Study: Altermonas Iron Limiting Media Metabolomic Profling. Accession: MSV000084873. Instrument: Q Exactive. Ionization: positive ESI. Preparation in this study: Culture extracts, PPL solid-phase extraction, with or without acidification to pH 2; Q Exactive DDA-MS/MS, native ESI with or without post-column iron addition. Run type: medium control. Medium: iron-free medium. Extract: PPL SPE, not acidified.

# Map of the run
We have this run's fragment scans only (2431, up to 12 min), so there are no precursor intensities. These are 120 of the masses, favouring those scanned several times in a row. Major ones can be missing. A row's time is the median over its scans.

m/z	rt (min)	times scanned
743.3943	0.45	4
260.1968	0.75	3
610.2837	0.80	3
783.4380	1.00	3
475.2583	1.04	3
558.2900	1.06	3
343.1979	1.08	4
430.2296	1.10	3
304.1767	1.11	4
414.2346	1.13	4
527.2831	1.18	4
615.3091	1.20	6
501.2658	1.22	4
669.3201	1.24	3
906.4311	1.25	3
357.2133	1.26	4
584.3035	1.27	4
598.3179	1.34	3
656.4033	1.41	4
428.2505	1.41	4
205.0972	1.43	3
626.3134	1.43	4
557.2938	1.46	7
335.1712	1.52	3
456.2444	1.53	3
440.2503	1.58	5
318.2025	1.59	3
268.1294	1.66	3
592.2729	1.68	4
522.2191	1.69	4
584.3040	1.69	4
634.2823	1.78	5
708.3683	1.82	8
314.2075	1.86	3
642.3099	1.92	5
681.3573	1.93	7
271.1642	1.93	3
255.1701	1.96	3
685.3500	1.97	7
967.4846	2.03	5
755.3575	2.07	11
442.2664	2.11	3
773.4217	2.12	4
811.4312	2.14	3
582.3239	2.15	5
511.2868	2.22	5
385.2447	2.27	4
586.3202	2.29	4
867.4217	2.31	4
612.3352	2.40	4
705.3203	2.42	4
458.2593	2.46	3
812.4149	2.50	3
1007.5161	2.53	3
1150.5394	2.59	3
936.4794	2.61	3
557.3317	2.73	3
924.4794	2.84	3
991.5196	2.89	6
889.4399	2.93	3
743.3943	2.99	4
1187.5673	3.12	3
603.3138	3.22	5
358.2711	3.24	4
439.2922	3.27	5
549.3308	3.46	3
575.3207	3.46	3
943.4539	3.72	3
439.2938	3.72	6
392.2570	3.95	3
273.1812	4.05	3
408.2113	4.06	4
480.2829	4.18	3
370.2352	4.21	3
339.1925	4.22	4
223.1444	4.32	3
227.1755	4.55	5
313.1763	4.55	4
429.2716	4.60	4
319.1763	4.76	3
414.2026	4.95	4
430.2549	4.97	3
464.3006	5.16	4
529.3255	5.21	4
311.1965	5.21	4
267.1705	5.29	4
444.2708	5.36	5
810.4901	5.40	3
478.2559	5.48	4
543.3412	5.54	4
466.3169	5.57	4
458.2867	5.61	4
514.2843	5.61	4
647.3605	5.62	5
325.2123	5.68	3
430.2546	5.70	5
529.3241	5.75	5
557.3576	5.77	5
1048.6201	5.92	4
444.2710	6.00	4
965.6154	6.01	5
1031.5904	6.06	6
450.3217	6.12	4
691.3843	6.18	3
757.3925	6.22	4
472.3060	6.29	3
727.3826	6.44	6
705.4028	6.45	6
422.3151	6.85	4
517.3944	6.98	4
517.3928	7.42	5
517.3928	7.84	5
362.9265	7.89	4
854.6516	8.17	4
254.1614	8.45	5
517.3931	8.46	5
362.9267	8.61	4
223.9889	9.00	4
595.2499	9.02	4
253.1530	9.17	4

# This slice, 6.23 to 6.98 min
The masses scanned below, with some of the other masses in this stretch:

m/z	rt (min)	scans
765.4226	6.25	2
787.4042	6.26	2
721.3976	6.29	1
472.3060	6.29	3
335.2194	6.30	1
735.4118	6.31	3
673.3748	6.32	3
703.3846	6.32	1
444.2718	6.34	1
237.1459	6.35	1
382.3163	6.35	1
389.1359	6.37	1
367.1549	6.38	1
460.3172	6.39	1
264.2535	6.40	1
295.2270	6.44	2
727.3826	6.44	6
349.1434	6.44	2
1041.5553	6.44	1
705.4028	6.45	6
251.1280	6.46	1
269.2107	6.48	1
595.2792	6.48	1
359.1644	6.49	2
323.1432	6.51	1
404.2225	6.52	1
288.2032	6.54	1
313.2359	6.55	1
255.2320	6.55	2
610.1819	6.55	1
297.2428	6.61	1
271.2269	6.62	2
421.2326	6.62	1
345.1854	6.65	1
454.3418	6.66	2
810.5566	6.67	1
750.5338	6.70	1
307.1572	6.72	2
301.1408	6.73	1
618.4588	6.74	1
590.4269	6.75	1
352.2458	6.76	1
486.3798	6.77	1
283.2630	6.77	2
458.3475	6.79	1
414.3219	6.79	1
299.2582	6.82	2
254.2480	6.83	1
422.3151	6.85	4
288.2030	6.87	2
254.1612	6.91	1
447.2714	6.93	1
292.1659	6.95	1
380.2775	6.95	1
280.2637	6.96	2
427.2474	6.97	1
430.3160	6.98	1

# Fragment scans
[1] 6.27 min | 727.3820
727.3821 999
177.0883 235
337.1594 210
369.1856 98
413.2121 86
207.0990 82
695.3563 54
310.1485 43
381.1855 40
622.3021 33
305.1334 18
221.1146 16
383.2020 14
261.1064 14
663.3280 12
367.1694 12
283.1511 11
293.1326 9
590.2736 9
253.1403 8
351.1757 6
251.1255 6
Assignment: Best ion formula, uncertain: C27H52N12NaO10+.
Structure candidates for C27H52N12O10 [M+Na]+, most likely first:
COCN(COC)c1nc(N(COC)COC)nc(N(COC)CN(COC)c2nc(N(COC)COC)nc(N(COC)COC)n2)n1: 46%
not listed: 54%
Peak assignments:
622.3021: C23H41N11NaO8+
695.3563: C26H48N12NaO9+ (loss of CH4O)
727.3821: C27H52N12NaO10+ (precursor)

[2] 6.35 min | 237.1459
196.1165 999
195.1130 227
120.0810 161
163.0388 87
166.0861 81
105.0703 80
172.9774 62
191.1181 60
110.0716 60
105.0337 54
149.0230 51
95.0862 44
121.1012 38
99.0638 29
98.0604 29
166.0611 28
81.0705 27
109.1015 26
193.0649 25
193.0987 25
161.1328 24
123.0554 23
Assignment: Unassigned.

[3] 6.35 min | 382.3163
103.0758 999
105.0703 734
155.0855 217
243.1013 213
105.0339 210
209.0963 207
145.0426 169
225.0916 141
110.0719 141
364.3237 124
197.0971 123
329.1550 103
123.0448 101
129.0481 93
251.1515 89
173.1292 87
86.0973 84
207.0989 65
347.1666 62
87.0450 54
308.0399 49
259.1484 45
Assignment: By mass alone: 155.0855 C12H11+, 123.0448 C7H7O2+, 105.0703 C8H9+, 103.0758 C5H11O2+.

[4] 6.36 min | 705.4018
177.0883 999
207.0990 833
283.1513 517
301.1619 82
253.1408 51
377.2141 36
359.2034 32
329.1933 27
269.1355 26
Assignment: Candidate ion formulas, none certain: C33H62NaO14+ 0.32.

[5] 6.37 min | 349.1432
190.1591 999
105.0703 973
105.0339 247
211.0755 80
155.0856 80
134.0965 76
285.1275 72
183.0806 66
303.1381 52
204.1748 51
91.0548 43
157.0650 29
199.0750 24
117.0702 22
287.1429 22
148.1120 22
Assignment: Ion formula C22H21O4+; adduct and structure open.
Peak assignments:
91.0548: C7H7+
105.0339: C7H5O+
105.0703: C8H9+
155.0856: C12H11+
183.0806: C13H11O+
211.0755: C14H11O2+
285.1275: C21H17O+ (loss of CH2O2 + H2O)
303.1381: C21H19O2+ (loss of CH2O2)

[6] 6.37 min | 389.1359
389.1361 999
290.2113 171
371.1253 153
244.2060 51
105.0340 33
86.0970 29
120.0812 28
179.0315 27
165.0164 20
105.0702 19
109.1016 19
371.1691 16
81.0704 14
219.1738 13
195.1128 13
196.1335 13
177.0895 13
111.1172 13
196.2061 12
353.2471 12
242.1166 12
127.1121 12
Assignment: Precursor loses H2O to 371.1253. By mass alone: 127.1121 C8H15O+, 120.0812 C8H10N+, 111.1172 C8H15+, 109.1016 C8H13+, 105.0702 C8H9+, 86.0970 C5H12N+, 81.0704 C6H9+.

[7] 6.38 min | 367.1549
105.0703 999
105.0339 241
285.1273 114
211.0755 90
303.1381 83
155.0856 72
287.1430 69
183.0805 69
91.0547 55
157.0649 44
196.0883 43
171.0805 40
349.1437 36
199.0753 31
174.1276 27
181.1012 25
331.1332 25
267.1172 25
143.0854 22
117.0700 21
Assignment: Best ion formula, uncertain: C22H23O5+.
Peak assignments:
91.0547: C7H7+
105.0339: C7H5O+
105.0703: C8H9+
155.0856: C12H11+
157.0649: C11H9O+
183.0805: C13H11O+
211.0755: C14H11O2+
285.1273: C21H17O+
287.1430: C21H19O+ (loss of CH4O4)
303.1381: C21H19O2+ (loss of CH2O2 + H2O)

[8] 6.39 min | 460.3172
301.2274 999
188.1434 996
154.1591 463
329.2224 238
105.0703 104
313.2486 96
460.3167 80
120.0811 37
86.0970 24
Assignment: Ion formula C26H42N3O4+; adduct and structure open. Class: Carboxylic acids and derivatives.
Peak assignments:
105.0703: C8H9+
154.1591: C10H20N+
188.1434: C13H18N+
301.2274: C19H29N2O+
313.2486: C17H33N2O3+
329.2224: C20H29N2O2+
460.3167: C26H42N3O4+ (precursor)

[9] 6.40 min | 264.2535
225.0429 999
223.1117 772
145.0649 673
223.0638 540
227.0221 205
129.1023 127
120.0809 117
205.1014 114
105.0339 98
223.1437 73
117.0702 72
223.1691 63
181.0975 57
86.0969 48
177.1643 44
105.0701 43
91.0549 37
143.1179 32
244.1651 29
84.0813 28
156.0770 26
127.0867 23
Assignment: Likely siloxane background ion.

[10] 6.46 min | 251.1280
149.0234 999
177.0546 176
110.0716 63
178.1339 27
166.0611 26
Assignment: C14H19O4+; most likely C14H18O4 as [M+H]+. No structure assigned. Class: Benzene and substituted derivatives.
Structure candidates for C14H18O4 [M+H]+, most likely first:
Dipropyl phthalate, CCCOC(=O)c1ccccc1C(=O)OCCC: 7%
Diisopropyl phthalate, CC(C)OC(=O)c1ccccc1C(=O)OC(C)C: 6%
2-O-butyl 1-O-ethyl benzene-1,2-dicarboxylate, CCCCOC(=O)c1ccccc1C(=O)OCC: 3%
not listed: 84%
Peak assignments:
149.0234: C8H5O3+
177.0546: C10H9O3+ (loss of C4H10O)

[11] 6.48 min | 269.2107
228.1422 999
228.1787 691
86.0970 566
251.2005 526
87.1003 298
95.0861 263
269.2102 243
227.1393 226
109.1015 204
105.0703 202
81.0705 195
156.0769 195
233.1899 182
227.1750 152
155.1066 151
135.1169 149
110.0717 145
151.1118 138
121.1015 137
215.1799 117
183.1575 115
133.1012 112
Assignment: Precursor loses H2O to 251.2005, 2 H2O to 233.1899, 3 H2O to 215.1799. By mass alone: 155.1066 C9H15O2+, 151.1118 C10H15O+, 135.1169 C10H15+, 121.1015 C9H13+, 109.1015 C8H13+, 95.0861 C7H11+, 81.0705 C6H9+.

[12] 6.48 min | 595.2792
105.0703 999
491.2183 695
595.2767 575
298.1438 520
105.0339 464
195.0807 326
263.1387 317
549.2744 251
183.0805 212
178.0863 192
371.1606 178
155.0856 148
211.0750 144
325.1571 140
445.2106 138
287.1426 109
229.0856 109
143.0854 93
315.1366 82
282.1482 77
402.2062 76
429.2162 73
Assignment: Possibly a dimer of the ion at 298.1438. Precursor loses CH2O2 to 549.2744. By mass alone: 155.0856 C12H11+, 143.0854 C11H11+, 105.0703 C8H9+.

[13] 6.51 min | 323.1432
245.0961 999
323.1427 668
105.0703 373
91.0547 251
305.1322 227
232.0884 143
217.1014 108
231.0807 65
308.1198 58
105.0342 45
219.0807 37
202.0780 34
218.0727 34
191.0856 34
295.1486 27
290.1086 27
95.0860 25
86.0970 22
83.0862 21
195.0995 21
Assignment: Ion formula C24H19O+; adduct and structure open.
Peak assignments:
91.0547: C7H7+
105.0342: C7H5O+
105.0703: C8H9+
217.1014: C17H13+
231.0807: C17H11O+ (loss of C7H8)
232.0884: C17H12O+•
245.0961: C18H13O+ (loss of C6H6)
305.1322: C24H17+ (loss of H2O)
323.1427: C24H19O+ (precursor)

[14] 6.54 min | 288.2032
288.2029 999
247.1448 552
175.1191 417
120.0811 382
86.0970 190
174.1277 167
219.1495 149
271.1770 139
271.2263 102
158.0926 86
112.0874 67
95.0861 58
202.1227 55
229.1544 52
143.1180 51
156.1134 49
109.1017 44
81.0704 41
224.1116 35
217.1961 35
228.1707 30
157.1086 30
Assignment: C12H26N5O3+; most likely C12H25N5O3 as [M+H]+. No structure assigned. Class: Carboxylic acids and derivatives.
Peak assignments:
81.0704: C6H9+
86.0970: C5H12N+
95.0861: C7H11+
109.1017: C8H13+
112.0874: C5H10N3+
120.0811: C8H10N+
143.1180: C7H15N2O+
156.1134: C7H14N3O+
157.1086: C6H13N4O+
158.0926: C6H12N3O2+
175.1191: C6H15N4O2+
228.1707: C11H22N3O2+ (loss of CH4N2O)
229.1544: C11H21N2O3+ (loss of CH5N3)
271.1770: C12H23N4O3+ (loss of NH3)
288.2029: C12H26N5O3+ (precursor)

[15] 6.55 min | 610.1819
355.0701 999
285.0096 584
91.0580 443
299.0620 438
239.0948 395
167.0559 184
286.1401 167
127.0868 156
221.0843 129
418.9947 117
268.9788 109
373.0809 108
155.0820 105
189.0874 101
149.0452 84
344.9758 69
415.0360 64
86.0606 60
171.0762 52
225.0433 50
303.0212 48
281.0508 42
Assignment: Likely siloxane background ion.

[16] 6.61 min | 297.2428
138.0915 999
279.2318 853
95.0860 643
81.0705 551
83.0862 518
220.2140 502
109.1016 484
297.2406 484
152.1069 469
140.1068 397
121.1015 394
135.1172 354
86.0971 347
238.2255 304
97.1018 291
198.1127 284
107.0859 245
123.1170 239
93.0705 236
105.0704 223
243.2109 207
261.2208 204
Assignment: Precursor loses H2O to 279.2318, 2 H2O to 261.2208, 3 H2O to 243.2109. By mass alone: 135.1172 C10H15+, 123.1170 C9H15+, 121.1015 C9H13+, 109.1016 C8H13+, 107.0859 C8H11+, 97.1018 C7H13+, 95.0860 C7H11+, 93.0705 C7H9+, 86.0971 C5H12N+, 83.0862 C6H11+, 81.0705 C6H9+.

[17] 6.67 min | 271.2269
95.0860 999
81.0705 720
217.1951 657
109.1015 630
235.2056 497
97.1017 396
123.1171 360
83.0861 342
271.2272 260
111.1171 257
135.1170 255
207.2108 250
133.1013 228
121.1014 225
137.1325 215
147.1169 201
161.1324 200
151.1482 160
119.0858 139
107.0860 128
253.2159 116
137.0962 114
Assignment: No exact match. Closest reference: 12-Hydroxy lauric acid, O=C(O)CCCCCCCCCCCO ([M+H]+ 217.1798), shifted by +54.0470 (+C4H6). That gives C16H30O3 ([M+H]+). The scaffold is a hypothesis.
Peak assignments:
81.0705: C6H9+
83.0861: C6H11+
95.0860: C7H11+
97.1017: C7H13+
107.0860: C8H11+
109.1015: C8H13+
111.1171: C8H15+
121.1014: C9H13+
123.1171: C9H15+
133.1013: C10H13+
135.1170: C10H15+
137.0962: C9H13O+
137.1325: C10H17+
147.1169: C11H15+
151.1482: C11H19+
217.1951: C16H25+ (loss of 3 H2O)
235.2056: C16H27O+ (loss of 2 H2O)
253.2159: C16H29O2+ (loss of H2O)
271.2272: C16H31O3+ (precursor)

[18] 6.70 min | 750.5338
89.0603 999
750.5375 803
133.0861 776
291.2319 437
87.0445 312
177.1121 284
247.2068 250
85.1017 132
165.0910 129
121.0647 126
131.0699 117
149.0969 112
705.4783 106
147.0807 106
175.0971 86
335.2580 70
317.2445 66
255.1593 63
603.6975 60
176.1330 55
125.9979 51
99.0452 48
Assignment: Best ion formula, uncertain: C39H76NO12+.
Structure candidates for C39H72O12 [M+NH4]+, most likely first:
CCCCCCCCCc1ccc(OCCOCCOCCOCCOCCOCCOCCOCCOCCOCCOCCOCC)cc1: 13%
not listed: 87%
Peak assignments:
85.1017: C6H13+
87.0445: C4H7O2+
89.0603: C4H9O2+
121.0647: C8H9O+
131.0699: C6H11O3+
133.0861: C6H13O3+
147.0807: C10H11O+
149.0969: C10H13O+
165.0910: C10H13O2+
175.0971: C8H15O4+
177.1121: C8H17O4+
247.2068: C17H27O+
255.1593: C14H23O4+
291.2319: C19H31O2+
335.2580: C21H35O3+
705.4783: C37H69O12+ (loss of C2H7N)
750.5375: C39H76NO12+ (precursor)

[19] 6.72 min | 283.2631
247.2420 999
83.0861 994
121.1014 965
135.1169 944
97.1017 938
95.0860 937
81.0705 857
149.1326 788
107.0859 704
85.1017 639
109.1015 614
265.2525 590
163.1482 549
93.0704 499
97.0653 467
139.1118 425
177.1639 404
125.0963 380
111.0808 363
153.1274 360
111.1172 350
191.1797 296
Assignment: Ion formula C18H35O2+; adduct and structure open.
Peak assignments:
81.0705: C6H9+
83.0861: C6H11+
85.1017: C6H13+
93.0704: C7H9+
95.0860: C7H11+
97.0653: C6H9O+
97.1017: C7H13+
107.0859: C8H11+
109.1015: C8H13+
111.0808: C7H11O+
111.1172: C8H15+
121.1014: C9H13+
125.0963: C8H13O+
135.1169: C10H15+
139.1118: C9H15O+
149.1326: C11H17+
153.1274: C10H17O+
247.2420: C18H31+ (loss of 2 H2O)
265.2525: C18H33O+ (loss of H2O)

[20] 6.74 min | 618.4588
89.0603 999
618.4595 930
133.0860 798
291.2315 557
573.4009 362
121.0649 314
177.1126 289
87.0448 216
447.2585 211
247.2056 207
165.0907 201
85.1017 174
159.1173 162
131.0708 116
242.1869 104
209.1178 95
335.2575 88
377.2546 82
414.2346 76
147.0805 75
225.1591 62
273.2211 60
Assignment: C33H64NO9+; most likely C33H60O9 as [M+NH4]+. No structure assigned.
Peak assignments:
85.1017: C6H13+
87.0448: C4H7O2+
121.0649: C8H9O+
131.0708: C6H11O3+
147.0805: C10H11O+
159.1173: C12H15+
165.0907: C10H13O2+
209.1178: C12H17O3+
247.2056: C17H27O+
273.2211: C19H29O+
291.2315: C19H31O2+
335.2575: C21H35O3+
377.2546: C19H37O7+
447.2585: C22H39O9+
573.4009: C31H57O9+ (loss of C2H7N)
618.4595: C33H64NO9+ (precursor)

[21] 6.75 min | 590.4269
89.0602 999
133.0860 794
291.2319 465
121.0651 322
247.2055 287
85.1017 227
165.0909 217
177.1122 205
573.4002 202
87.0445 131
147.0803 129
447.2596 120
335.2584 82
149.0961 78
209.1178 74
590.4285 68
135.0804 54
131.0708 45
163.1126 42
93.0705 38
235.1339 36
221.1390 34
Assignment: [M+NH4]+ of C31H56O9; a weak lead is CCCCCCCCCc1ccc(OCCOCCOCCOCCOCCOCCOCCOCCO)cc1 or something close to it. Class: Phenol ethers.
Structure candidates for C31H56O9 [M+NH4]+, most likely first:
CCCCCCCCCc1ccc(OCCOCCOCCOCCOCCOCCOCCOCCO)cc1: 30%
CCCCCCC(C)(C)c1ccc(OCCOCCOCCOCCOCCOCCOCCOCCO)cc1: 20%
not listed: 50%
Peak assignments:
85.1017: C6H13+
87.0445: C4H7O2+
121.0651: C8H9O+
131.0708: C6H11O3+
135.0804: C9H11O+
147.0803: C10H11O+
149.0961: C10H13O+
163.1126: C11H15O+
165.0909: C10H13O2+
209.1178: C12H17O3+
247.2055: C17H27O+
291.2319: C19H31O2+
447.2596: C22H39O9+
573.4002: C31H57O9+ (loss of NH3)
590.4285: C31H60NO9+ (precursor)

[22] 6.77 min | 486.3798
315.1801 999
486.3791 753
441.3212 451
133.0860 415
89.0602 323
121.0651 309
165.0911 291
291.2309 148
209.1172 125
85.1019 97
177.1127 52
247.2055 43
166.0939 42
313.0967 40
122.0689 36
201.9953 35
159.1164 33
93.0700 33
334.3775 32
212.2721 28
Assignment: C27H52NO6+; most likely C27H48O6 as [M+NH4]+. No structure assigned.
Peak assignments:
85.1019: C6H13+
121.0651: C8H9O+
165.0911: C10H13O2+
209.1172: C12H17O3+
247.2055: C17H27O+
315.1801: C16H27O6+
441.3212: C25H45O6+ (loss of C2H7N)
486.3791: C27H52NO6+ (precursor)

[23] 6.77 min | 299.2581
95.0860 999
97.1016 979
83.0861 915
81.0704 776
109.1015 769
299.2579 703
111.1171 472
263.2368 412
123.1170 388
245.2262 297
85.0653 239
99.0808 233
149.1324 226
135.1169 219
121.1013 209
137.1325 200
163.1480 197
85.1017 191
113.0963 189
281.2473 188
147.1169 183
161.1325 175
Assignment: Ion formula C18H35O3+; adduct and structure open.
Peak assignments:
81.0704: C6H9+
83.0861: C6H11+
85.0653: C5H9O+
85.1017: C6H13+
95.0860: C7H11+
97.1016: C7H13+
99.0808: C6H11O+
109.1015: C8H13+
111.1171: C8H15+
113.0963: C7H13O+
121.1013: C9H13+
123.1170: C9H15+
135.1169: C10H15+
137.1325: C10H17+
147.1169: C11H15+
149.1324: C11H17+
161.1325: C12H17+
163.1480: C12H19+
245.2262: C18H29+ (loss of 3 H2O)
263.2368: C18H31O+ (loss of 2 H2O)
281.2473: C18H33O2+ (loss of H2O)
299.2579: C18H35O3+ (precursor)

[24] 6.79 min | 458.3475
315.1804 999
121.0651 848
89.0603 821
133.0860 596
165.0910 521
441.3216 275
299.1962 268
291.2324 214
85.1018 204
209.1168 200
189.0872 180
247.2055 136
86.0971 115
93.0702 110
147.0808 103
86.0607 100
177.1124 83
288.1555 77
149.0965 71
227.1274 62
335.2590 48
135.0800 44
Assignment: Ion formula C25H48NO6+; adduct and structure open. Class: Benzene and substituted derivatives.
Peak assignments:
85.1018: C6H13+
93.0702: C7H9+
121.0651: C8H9O+
135.0800: C9H11O+
147.0808: C10H11O+
149.0965: C10H13O+
165.0910: C10H13O2+
209.1168: C12H17O3+
227.1274: C12H19O4+
247.2055: C17H27O+
315.1804: C16H27O6+
441.3216: C25H45O6+ (loss of NH3)

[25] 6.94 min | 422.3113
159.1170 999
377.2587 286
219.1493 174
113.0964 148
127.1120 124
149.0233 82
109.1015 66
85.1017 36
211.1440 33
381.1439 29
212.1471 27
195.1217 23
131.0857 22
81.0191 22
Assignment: Candidate ion formulas, none certain: C21H44NO7+ 0.48. By mass alone: 159.1170 C12H15+, 127.1120 C8H15O+, 113.0964 C7H13O+, 109.1015 C8H13+.

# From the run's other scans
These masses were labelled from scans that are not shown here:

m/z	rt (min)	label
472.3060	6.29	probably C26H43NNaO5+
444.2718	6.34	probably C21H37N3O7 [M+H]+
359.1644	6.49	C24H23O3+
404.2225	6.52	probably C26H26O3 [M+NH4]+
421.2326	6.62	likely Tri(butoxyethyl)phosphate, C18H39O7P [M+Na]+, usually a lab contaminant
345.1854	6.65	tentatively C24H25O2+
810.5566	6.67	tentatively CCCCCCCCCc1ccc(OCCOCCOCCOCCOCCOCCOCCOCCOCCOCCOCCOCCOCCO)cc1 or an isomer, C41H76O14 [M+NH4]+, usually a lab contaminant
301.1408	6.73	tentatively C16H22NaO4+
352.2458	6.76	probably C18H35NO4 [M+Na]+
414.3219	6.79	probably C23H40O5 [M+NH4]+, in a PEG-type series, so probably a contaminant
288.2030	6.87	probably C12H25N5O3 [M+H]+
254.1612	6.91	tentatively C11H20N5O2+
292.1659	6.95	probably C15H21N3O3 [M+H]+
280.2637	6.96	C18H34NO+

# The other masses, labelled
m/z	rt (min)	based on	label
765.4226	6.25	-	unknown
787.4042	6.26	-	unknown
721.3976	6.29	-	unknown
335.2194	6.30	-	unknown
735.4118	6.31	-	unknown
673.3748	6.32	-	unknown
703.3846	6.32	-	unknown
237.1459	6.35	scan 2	unknown
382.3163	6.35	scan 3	unknown
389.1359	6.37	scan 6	unknown
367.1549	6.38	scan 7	tentatively C22H23O5+
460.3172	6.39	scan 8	C26H42N3O4+
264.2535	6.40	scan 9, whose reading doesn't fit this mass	unknown
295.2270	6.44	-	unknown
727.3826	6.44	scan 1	tentatively C27H52N12NaO10+
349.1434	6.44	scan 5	C22H21O4+
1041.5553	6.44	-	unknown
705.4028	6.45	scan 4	unknown
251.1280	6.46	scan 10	probably C14H18O4 [M+H]+
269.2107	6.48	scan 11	unknown
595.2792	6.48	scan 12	unknown
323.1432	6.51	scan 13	C24H19O+
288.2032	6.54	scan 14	probably C12H25N5O3 [M+H]+
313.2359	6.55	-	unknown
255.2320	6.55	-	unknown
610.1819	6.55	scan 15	probably a siloxane background ion
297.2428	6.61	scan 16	unknown
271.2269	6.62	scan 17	probably C16H30O3 [M+H]+
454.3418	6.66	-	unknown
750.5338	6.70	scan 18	tentatively C39H76NO12+
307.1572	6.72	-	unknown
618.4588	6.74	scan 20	probably C33H60O9 [M+NH4]+
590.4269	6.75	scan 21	tentatively CCCCCCCCCc1ccc(OCCOCCOCCOCCOCCOCCOCCOCCO)cc1 or an isomer, C31H56O9 [M+NH4]+, usually a lab contaminant
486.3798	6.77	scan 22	probably C27H48O6 [M+NH4]+
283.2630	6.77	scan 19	C18H35O2+
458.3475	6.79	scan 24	C25H48NO6+, in a PEG-type series, so probably a contaminant
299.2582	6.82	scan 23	C18H35O3+
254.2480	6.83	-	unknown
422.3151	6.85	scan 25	unknown
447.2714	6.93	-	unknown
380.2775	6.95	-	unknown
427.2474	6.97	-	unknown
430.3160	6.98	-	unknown